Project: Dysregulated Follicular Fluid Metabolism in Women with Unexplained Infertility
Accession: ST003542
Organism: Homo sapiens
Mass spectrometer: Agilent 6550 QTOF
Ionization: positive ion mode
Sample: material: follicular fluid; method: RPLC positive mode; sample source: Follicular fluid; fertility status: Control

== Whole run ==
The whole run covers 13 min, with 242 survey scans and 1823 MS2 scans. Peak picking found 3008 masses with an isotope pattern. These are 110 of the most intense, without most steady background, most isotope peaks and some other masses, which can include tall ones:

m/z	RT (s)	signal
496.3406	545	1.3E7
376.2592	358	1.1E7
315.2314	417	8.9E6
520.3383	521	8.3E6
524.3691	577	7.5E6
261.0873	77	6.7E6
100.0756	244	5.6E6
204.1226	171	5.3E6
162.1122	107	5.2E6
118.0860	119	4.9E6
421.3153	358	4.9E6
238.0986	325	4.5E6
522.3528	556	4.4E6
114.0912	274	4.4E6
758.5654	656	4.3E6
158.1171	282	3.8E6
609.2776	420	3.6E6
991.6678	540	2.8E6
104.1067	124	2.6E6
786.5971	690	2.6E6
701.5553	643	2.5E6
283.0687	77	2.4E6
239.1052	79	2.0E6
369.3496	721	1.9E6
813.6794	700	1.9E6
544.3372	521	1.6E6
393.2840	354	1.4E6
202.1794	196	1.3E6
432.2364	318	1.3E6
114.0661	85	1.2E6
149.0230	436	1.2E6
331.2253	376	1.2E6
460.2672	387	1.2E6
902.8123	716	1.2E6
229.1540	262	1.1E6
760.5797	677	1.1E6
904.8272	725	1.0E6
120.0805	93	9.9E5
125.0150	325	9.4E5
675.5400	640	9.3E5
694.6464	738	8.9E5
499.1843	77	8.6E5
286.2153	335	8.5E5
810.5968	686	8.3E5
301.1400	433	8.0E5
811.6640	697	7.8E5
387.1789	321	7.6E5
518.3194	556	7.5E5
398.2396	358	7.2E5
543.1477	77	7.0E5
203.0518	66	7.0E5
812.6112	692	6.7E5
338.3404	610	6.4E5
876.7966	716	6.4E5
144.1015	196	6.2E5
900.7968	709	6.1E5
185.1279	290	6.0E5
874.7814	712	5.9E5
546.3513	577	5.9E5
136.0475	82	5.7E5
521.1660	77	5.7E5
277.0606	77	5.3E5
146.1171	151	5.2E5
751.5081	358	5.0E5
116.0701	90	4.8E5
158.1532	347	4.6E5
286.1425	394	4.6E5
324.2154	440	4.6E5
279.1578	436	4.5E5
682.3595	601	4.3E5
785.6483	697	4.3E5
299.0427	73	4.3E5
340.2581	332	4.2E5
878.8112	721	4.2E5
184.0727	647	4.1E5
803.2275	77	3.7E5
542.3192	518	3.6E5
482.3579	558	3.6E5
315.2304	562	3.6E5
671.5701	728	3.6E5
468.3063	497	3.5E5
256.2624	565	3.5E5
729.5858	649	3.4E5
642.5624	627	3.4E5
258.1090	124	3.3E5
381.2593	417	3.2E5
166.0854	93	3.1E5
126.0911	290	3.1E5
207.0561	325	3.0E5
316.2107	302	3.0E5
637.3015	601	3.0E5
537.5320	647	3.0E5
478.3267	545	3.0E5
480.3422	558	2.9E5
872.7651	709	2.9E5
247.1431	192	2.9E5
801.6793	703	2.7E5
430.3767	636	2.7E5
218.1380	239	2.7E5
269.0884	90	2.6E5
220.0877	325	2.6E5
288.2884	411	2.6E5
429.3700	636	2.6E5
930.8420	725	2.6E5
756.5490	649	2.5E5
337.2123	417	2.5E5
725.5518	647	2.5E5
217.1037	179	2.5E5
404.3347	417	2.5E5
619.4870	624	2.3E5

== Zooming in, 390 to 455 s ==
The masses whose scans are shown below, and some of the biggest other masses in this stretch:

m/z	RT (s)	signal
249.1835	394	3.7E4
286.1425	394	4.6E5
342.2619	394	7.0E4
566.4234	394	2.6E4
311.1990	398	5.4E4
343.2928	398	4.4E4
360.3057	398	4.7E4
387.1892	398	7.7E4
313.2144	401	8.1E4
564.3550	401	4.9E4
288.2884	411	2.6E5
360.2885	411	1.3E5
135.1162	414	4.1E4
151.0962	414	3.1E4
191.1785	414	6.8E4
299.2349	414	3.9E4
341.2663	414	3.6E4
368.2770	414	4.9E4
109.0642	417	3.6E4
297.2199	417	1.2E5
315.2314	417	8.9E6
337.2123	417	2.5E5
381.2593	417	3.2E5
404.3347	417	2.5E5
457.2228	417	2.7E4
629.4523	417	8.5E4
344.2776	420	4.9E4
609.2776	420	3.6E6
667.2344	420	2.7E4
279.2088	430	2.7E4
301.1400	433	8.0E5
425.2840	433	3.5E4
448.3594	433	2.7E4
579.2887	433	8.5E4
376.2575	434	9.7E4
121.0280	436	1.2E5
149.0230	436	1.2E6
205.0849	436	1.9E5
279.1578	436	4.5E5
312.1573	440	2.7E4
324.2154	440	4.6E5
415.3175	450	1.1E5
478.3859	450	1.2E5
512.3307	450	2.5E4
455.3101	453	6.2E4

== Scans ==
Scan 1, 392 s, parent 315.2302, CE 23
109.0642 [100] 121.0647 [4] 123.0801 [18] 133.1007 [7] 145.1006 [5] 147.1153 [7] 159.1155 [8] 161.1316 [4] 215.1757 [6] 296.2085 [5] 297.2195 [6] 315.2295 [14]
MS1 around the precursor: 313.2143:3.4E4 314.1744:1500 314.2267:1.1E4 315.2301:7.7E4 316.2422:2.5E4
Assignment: Likely progesterone, CC(=O)C1CCC2C3CCC4=CC(=O)CCC4(C)C3CCC12C or a close isomer (C21H30O2, [M+H]+). Class: Steroids and steroid derivatives.
Assigned peaks:
m/z 109.0642 C7H9O+
m/z 121.0647 C8H9O+
m/z 123.0801 C8H11O+
m/z 133.1007 C10H13+
m/z 145.1006 C11H13+
m/z 147.1153 C11H15+
m/z 159.1155 C12H15+
m/z 161.1316 C12H17+
m/z 297.2195 C21H29O+ loss of H2O
m/z 315.2295 C21H31O2+ precursor
Chance of each structure for C21H30O2 [M+H]+:
progesterone, CC(=O)C1CCC2C3CCC4=CC(=O)CCC4(C)C3CCC12C 28%
C=C1CCC(O)CC1=CC=C1CCCC2(C)C(C(C)=O)CCC12 8%
CC(=O)C1CCC2C1CCC1(C)C2CCC2=CC(=O)CCC21C 7%
CC(C)C12CCC3C(CCC4=CC(=O)CCC43C)C1CCC2=O 4%
none of these 53%

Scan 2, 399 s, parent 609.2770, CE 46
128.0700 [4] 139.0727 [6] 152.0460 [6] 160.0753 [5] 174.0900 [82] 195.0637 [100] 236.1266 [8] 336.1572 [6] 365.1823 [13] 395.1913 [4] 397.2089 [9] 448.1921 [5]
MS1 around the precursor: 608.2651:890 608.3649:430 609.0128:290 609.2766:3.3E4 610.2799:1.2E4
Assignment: Tentative: Reserpine (C33H40N2O9, [M+H]+), O(C)C(=O)C1C2CC3c4[nH]c5cc(OC)ccc5c4CCN3CC2CC(OC(=O)c2cc(OC)c(OC)c(OC)c2)C1OC, or a close isomer. Compound class: Alkaloids and derivatives / Yohimbine alkaloids.
Assigned peaks:
m/z 160.0753 C10H10NO+
m/z 174.0900 C11H12NO+
m/z 195.0637 C10H11O4+
m/z 236.1266 C13H18NO3+
m/z 336.1572 C21H22NO3+
m/z 397.2089 C23H29N2O4+

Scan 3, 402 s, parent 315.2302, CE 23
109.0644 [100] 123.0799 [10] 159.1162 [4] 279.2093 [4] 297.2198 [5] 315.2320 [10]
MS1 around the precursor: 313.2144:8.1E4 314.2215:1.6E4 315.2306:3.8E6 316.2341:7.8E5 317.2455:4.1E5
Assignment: Likely progesterone, CC(=O)C1CCC2C3CCC4=CC(=O)CCC4(C)C3CCC12C or a close isomer (C21H30O2, [M+H]+). Class: Steroids and steroid derivatives.
Assigned peaks:
m/z 109.0644 C7H9O+
m/z 123.0799 C8H11O+
m/z 159.1162 C12H15+
m/z 279.2093 C21H27+ loss of 2 H2O
m/z 297.2198 C21H29O+ loss of H2O
m/z 315.2320 C21H31O2+ precursor
Chance of each structure for C21H30O2 [M+H]+:
progesterone, CC(=O)C1CCC2C3CCC4=CC(=O)CCC4(C)C3CCC12C 30%
C=C1CCC(O)CC1=CC=C1CCCC2(C)C(C(C)=O)CCC12 8%
CC(=O)C1CCC2C1CCC1(C)C2CCC2=CC(=O)CCC21C 7%
CC(C)C12CCC3C(CCC4=CC(=O)CCC43C)C1CCC2=O 4%
none of these 51%

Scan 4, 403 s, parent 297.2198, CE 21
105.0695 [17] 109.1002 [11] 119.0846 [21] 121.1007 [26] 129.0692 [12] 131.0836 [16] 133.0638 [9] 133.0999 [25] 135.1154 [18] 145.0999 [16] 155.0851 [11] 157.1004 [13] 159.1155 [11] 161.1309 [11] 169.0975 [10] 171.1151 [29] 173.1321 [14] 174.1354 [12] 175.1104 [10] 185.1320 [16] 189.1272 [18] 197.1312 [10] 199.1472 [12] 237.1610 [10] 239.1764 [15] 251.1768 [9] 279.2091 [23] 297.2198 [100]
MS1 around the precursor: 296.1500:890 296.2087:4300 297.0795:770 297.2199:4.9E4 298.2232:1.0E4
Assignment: Best ion formula, uncertain: C21H29O+.
Assigned peaks:
m/z 105.0695 C8H9+
m/z 109.1002 C8H13+
m/z 119.0846 C9H11+
m/z 121.1007 C9H13+
m/z 129.0692 C10H9+
m/z 133.0638 C9H9O+
m/z 133.0999 C10H13+
m/z 135.1154 C10H15+
m/z 145.0999 C11H13+
m/z 155.0851 C12H11+
m/z 157.1004 C12H13+
m/z 159.1155 C12H15+
m/z 161.1309 C12H17+
m/z 171.1151 C13H15+
m/z 173.1321 C13H17+
m/z 175.1104 C12H15O+
m/z 185.1320 C14H17+
m/z 189.1272 C13H17O+
m/z 197.1312 C15H17+
m/z 199.1472 C15H19+ loss of C6H10O
m/z 279.2091 C21H27+ loss of H2O
m/z 297.2198 C21H29O+ precursor
Chance of each structure for C21H28O [M+H]+:
C=CC1CCC2C3CC=C4C=CCCC4(C)C3C(=O)CC12C 9%
8,18-methano-retinal, CC(C=CC=C(C)C1=CC2=C(CCCC2(C)C)CC1)=CC=O 7%
CC=C1CCC2C3CC=C4C=CCCC4(C)C3C(=O)CC12C 5%
none of these 79%

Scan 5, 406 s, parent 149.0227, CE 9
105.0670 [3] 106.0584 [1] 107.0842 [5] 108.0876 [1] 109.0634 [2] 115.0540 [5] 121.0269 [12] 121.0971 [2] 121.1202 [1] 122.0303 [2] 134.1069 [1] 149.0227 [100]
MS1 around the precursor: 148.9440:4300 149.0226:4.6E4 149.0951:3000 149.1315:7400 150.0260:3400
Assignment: Best ion formula, uncertain: C8H5O3+. A better scan would help confirm this.

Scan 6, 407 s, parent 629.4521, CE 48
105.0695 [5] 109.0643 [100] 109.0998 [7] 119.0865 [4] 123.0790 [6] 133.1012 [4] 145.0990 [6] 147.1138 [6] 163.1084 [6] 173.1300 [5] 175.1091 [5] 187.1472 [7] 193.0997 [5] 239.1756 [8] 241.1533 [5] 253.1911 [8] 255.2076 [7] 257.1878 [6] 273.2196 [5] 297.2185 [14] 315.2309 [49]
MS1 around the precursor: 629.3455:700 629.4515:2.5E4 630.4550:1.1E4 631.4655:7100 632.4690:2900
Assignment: The ion is C42H61O4+. Class: Steroids and steroid derivatives.
Assigned peaks:
m/z 105.0695 C8H9+
m/z 109.0643 C7H9O+
m/z 109.0998 C8H13+
m/z 123.0790 C8H11O+
m/z 133.1012 C10H13+
m/z 187.1472 C14H19+
m/z 193.0997 C15H13+
m/z 257.1878 C18H25O+
m/z 273.2196 C19H29O+
m/z 297.2185 C21H29O+

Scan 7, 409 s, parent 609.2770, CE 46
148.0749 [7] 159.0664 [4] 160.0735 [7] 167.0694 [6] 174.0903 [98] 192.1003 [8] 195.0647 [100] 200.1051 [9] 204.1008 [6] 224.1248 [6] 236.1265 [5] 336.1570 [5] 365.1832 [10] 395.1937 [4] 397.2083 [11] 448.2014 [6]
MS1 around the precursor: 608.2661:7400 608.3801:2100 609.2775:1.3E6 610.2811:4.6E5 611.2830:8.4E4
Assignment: C33H40N2O9, seen as [M+H]+. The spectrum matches Reserpine, COC(=O)C1C2CC3c4[nH]c5cc(OC)ccc5c4CCN3CC2CC(OC(=O)c2cc(OC)c(OC)c(OC)c2)C1OC (MSI level 2). Compound class: Alkaloids and derivatives / Yohimbine alkaloids.
Assigned peaks:
m/z 148.0749 C9H10NO+
m/z 167.0694 C9H11O3+
m/z 174.0903 C11H12NO+
m/z 192.1003 C11H14NO2+
m/z 195.0647 C10H11O4+
m/z 200.1051 C13H14NO+
m/z 204.1008 C12H14NO2+
m/z 236.1265 C13H18NO3+
m/z 336.1570 C21H22NO3+
m/z 365.1832 C22H25N2O3+
m/z 397.2083 C23H29N2O4+

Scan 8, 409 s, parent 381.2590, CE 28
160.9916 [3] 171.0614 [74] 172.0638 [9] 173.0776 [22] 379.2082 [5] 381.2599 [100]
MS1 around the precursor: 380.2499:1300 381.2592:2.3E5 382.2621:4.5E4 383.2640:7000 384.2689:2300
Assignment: Formula candidates: C20H38NaO5+ 0.16.

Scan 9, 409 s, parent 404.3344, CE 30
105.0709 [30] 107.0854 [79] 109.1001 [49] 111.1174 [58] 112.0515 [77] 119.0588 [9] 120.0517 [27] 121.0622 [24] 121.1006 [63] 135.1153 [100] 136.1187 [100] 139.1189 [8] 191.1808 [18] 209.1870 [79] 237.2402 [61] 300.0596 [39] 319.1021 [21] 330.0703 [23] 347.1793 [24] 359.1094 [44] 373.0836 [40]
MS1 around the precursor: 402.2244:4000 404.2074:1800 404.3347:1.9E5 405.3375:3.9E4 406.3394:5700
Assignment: By mass alone: 121.1006 C9H13+, 109.1001 C8H13+.

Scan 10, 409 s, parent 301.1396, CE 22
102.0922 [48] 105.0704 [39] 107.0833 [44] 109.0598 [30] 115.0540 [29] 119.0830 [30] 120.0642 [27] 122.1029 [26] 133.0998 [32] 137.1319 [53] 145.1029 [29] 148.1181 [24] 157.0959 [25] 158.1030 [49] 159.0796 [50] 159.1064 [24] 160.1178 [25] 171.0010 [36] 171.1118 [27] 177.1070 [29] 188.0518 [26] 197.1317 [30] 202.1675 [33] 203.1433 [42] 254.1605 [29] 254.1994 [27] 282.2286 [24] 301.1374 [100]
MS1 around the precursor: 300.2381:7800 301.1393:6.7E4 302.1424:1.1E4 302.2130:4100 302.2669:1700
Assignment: Best ion formula, uncertain: C16H22NaO4+. Some main peaks are unassigned, so the spectrum may be mixed.

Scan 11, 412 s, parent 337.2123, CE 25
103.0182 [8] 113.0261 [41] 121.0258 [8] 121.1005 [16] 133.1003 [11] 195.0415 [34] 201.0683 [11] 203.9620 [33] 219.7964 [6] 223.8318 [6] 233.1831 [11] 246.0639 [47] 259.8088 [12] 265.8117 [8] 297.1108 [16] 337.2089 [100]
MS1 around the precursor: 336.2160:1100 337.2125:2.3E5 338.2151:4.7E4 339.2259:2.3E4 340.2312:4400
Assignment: This mass peaks at the same time as that of scan 1, and the two masses fit one molecule, C21H30O2, as [M+H]+ there and [M+Na]+ here. Going by this scan only: By mass alone: 133.1003 C10H13+, 121.1005 C9H13+.

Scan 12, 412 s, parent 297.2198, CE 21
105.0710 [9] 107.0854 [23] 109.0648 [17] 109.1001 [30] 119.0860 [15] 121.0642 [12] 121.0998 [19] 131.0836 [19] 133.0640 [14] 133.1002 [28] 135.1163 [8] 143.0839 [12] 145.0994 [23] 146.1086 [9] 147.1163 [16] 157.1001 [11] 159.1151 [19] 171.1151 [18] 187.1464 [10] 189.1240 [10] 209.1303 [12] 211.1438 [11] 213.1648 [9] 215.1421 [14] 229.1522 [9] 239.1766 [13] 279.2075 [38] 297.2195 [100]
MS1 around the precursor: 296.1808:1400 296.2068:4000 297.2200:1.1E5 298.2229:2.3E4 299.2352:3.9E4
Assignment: The ion is C21H29O+.
Assigned peaks:
m/z 107.0854 C8H11+
m/z 109.0648 C7H9O+
m/z 109.1001 C8H13+
m/z 121.0642 C8H9O+
m/z 121.0998 C9H13+
m/z 133.0640 C9H9O+
m/z 133.1002 C10H13+
m/z 135.1163 C10H15+
m/z 143.0839 C11H11+
m/z 145.0994 C11H13+
m/z 146.1086 C11H14+•
m/z 147.1163 C11H15+
m/z 157.1001 C12H13+
m/z 159.1151 C12H15+
m/z 171.1151 C13H15+
m/z 187.1464 C14H19+
m/z 209.1303 C16H17+ loss of C5H12O
m/z 215.1421 C15H19O+ loss of C6H10
m/z 297.2195 C21H29O+ precursor
Chance of each structure:
C=C1CC2C3CC=C(C)C3(C)CCC2C2(C)CCC(=O)C=C12 as [M+H]+ 6%
16-Dehydropregnenolone, CC(=O)C1=CCC2C3CC=C4CC(O)CCC4(C)C3CCC12C as [M+H-H2O]+ 5%
CC=C1CCC2C3C=CC4=CC(=O)CCC4(C)C3CCC12C as [M+H]+ 3%
none of these 86%

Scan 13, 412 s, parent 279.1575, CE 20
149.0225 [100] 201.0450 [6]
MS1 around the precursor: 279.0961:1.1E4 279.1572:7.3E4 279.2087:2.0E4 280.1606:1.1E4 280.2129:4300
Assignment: Appears at about the same time as scan 10, and together they fit one molecule, C16H22O4, as [M+Na]+ there and [M+H]+ here. So this ion is probably C16H23O4+.
Assigned peaks:
m/z 149.0225 C8H5O3+

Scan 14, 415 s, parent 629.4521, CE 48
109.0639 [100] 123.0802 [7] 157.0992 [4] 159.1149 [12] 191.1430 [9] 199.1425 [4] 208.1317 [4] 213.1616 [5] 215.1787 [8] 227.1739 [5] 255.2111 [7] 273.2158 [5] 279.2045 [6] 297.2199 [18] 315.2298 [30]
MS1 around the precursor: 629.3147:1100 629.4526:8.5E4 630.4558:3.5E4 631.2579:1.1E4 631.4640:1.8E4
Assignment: The ion is C42H61O4+. Class: Steroids and steroid derivatives.
Assigned peaks:
m/z 109.0639 C7H9O+
m/z 123.0802 C8H11O+
m/z 157.0992 C12H13+
m/z 159.1149 C12H15+
m/z 213.1616 C16H21+
m/z 215.1787 C16H23+
m/z 297.2199 C21H29O+
m/z 315.2298 C21H31O2+

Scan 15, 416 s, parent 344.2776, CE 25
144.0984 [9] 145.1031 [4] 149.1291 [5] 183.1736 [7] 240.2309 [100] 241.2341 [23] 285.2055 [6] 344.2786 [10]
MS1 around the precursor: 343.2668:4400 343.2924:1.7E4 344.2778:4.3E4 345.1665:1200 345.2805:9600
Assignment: Best ion formula, uncertain: C19H38NO4+.
Assigned peaks:
m/z 183.1736 C12H23O+
m/z 240.2309 C15H30NO+
m/z 344.2786 C19H38NO4+ precursor

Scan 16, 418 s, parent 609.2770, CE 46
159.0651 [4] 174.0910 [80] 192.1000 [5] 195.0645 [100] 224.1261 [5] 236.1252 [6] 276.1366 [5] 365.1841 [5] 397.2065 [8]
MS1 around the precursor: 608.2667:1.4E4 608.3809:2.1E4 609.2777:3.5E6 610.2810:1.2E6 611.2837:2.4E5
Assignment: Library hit: Reserpine; C33H40N2O9; [M+H]+; COC(=O)C1C2CC3c4[nH]c5cc(OC)ccc5c4CCN3CC2CC(OC(=O)c2cc(OC)c(OC)c(OC)c2)C1OC. (Alkaloids and derivatives > Yohimbine alkaloids).
Assigned peaks:
m/z 159.0651 C7H11O4+
m/z 174.0910 C11H12NO+
m/z 192.1000 C11H14NO2+
m/z 195.0645 C10H11O4+
m/z 224.1261 C12H18NO3+
m/z 276.1366 C19H18NO+
m/z 365.1841 C22H25N2O3+

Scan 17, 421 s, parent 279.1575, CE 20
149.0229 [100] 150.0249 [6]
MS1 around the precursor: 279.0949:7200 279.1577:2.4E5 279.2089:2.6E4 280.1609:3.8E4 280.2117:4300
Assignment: Appears at about the same time as scan 10, and together they fit one molecule, C16H22O4, as [M+Na]+ there and [M+H]+ here. That would make the ion C16H23O4+.
Assigned peaks:
m/z 149.0229 C8H5O3+
Chance of each structure for C16H22O4 [M+H]+:
Dibutyl phthalate, CCCCOC(=O)c1ccccc1C(=O)OCCCC 30%
Diisobutyl phthalate, CC(C)COC(=O)c1ccccc1C(=O)OCC(C)C 6%
Octyl hydrogen phthalate, CCCCCCCCOC(=O)c1ccccc1C(=O)O 4%
none of these 60%

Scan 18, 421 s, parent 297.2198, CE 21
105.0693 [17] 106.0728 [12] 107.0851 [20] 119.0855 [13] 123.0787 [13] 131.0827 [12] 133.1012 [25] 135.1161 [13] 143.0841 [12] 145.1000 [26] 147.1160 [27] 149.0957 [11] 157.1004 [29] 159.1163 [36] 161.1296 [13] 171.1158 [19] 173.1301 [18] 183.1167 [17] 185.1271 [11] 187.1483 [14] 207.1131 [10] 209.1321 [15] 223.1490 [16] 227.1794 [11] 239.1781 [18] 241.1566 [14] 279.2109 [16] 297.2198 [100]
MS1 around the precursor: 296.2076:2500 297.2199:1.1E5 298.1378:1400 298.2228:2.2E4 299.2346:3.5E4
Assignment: Appears at about the same time as scan 14, which has this ion among its fragments, so it may be a piece formed before the scan. From this scan alone: The ion is C21H29O+.
Assigned peaks:
m/z 105.0693 C8H9+
m/z 107.0851 C8H11+
m/z 119.0855 C9H11+
m/z 123.0787 C8H11O+
m/z 133.1012 C10H13+
m/z 135.1161 C10H15+
m/z 143.0841 C11H11+
m/z 145.1000 C11H13+
m/z 147.1160 C11H15+
m/z 149.0957 C10H13O+
m/z 157.1004 C12H13+
m/z 159.1163 C12H15+
m/z 171.1158 C13H15+
m/z 209.1321 C16H17+ loss of C5H12O
m/z 239.1781 C18H23+ loss of C3H6O
m/z 241.1566 C17H21O+ loss of C4H8
m/z 297.2198 C21H29O+ precursor

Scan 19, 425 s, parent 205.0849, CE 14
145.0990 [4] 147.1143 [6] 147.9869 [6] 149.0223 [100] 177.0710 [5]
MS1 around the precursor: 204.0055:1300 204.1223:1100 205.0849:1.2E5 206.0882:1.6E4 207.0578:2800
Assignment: The ion is C12H13O3+. May be an in-source fragment.
Assigned peaks:
m/z 149.0223 C8H5O3+ loss of C4H8

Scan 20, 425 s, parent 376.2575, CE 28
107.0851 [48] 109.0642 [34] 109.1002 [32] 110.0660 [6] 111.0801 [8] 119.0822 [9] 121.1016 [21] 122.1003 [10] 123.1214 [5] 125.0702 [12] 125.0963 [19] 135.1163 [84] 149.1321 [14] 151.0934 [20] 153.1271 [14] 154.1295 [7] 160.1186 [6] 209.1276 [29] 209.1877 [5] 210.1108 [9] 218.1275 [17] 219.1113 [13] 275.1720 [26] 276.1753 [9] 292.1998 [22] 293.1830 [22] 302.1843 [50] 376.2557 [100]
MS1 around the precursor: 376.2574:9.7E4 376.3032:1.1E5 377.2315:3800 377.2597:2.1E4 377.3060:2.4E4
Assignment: Ion C21H34N3O3+, likely [M+H]+ of C21H33N3O3; structure open. The spectrum may be mixed.
Assigned peaks:
m/z 107.0851 C8H11+
m/z 109.0642 C7H9O+
m/z 109.1002 C8H13+
m/z 111.0801 C7H11O+
m/z 125.0702 C6H9N2O+
m/z 135.1163 C10H15+
m/z 149.1321 C11H17+
m/z 153.1271 C10H17O+
m/z 209.1276 C11H17N2O2+
m/z 210.1108 C11H16NO3+
m/z 218.1275 C12H16N3O+
m/z 219.1113 C12H15N2O2+
m/z 292.1998 C16H26N3O2+ loss of C5H8O
m/z 302.1843 C17H24N3O2+ loss of C4H10O
m/z 376.2557 C21H34N3O3+ precursor
Chance of each structure for C21H33N3O3 [M+H]+:
CC(C)(C)C(=O)Nc1cc(NC(=O)C(C)(C)C)cc(NC(=O)C(C)(C)C)c1 47%
N-[3,5-bis(2-methylbutanoylamino)phenyl]-2-methylbutanamide, CCC(C)C(=O)Nc1cc(NC(=O)C(C)CC)cc(NC(=O)C(C)CC)c1 3%
CC(C)CC(=O)Nc1cc(NC(=O)C(C)(C)C)cc(NC(=O)C(C)(C)C)c1 3%
none of these 47%

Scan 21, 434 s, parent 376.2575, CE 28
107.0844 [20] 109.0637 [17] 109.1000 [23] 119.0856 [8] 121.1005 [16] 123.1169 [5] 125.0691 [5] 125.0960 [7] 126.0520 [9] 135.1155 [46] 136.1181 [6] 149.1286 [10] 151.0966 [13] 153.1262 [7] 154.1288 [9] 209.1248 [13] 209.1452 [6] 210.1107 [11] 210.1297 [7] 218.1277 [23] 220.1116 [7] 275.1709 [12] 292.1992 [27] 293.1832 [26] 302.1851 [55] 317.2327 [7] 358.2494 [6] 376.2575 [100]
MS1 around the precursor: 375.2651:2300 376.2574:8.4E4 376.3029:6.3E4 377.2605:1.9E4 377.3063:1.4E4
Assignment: Best ion formula, uncertain: C21H34N3O3+.
Assigned peaks:
m/z 107.0844 C8H11+
m/z 109.0637 C7H9O+
m/z 109.1000 C8H13+
m/z 119.0856 C9H11+
m/z 121.1005 C9H13+
m/z 123.1169 C9H15+
m/z 125.0960 C8H13O+
m/z 135.1155 C10H15+
m/z 153.1262 C10H17O+
m/z 210.1107 C11H16NO3+
m/z 218.1277 C12H16N3O+
m/z 292.1992 C16H26N3O2+ loss of C5H8O
m/z 293.1832 C16H25N2O3+ loss of C5H9N
m/z 302.1851 C17H24N3O2+ loss of C4H10O
m/z 317.2327 C20H31NO2+•
m/z 376.2575 C21H34N3O3+ precursor

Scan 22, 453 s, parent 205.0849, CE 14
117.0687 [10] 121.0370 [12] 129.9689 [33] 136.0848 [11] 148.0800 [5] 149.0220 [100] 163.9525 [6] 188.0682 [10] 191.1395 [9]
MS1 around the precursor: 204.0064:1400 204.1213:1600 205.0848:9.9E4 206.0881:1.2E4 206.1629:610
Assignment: The ion is C12H13O3+.
Assigned peaks:
m/z 117.0687 C9H9+ loss of C3H4O3
m/z 149.0220 C8H5O3+ loss of C4H8

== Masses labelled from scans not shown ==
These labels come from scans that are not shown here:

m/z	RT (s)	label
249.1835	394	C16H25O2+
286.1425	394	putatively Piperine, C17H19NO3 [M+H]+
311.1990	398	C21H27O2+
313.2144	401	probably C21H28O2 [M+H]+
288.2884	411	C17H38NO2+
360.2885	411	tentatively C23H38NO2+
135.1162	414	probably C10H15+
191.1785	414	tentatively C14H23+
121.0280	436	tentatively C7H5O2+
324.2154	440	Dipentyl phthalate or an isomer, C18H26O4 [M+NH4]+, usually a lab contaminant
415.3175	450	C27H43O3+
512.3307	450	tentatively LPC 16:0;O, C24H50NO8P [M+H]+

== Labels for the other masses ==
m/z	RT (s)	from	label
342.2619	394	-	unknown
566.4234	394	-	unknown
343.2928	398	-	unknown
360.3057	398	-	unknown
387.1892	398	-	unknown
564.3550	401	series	likely an ethoxylated polymer, one of a series 44.026 Da apart in neutral mass
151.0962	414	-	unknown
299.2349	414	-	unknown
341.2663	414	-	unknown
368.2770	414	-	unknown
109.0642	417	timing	probably an in-source fragment of the molecule that gives 315.2314 (likely progesterone or an isomer)
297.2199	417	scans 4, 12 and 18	tentatively C21H29O+
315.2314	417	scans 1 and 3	likely progesterone or an isomer, C21H30O2 [M+H]+
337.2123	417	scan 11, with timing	probably [M+Na]+ of the molecule that gives 315.2314 (likely progesterone or an isomer)
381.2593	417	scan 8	unknown
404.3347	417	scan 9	unknown
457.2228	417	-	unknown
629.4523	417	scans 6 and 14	C42H61O4+
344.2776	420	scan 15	tentatively C19H38NO4+
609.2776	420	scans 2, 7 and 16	putatively Reserpine, C33H40N2O9 [M+H]+, often an added standard
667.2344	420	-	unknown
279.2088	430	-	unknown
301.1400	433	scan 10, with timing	probably [M+Na]+ of the molecule that gives 279.1578 (C16H22O4)
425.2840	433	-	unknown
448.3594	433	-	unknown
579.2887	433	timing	probably [2M+Na]+ of the molecule that gives 279.1578 (C16H22O4)
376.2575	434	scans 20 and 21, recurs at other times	probably C21H33N3O3 [M+H]+ (the spectrum may be mixed) (perhaps background, or a peak's tail)
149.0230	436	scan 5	tentatively C8H5O3+
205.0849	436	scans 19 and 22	C12H13O3+
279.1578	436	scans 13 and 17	probably C16H22O4 [M+H]+
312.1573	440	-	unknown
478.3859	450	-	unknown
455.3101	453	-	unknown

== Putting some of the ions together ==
- At 417 s, 3 masses probably come from one molecule, likely progesterone or an isomer (C21H30O2): 315.2314 [M+H]+, 337.2123 [M+Na]+ and 109.0642 fragment.
- At 436 s, 3 masses probably come from one molecule, C16H22O4: 279.1578 [M+H]+, 301.1400 [M+Na]+ and 579.2887 [2M+Na]+.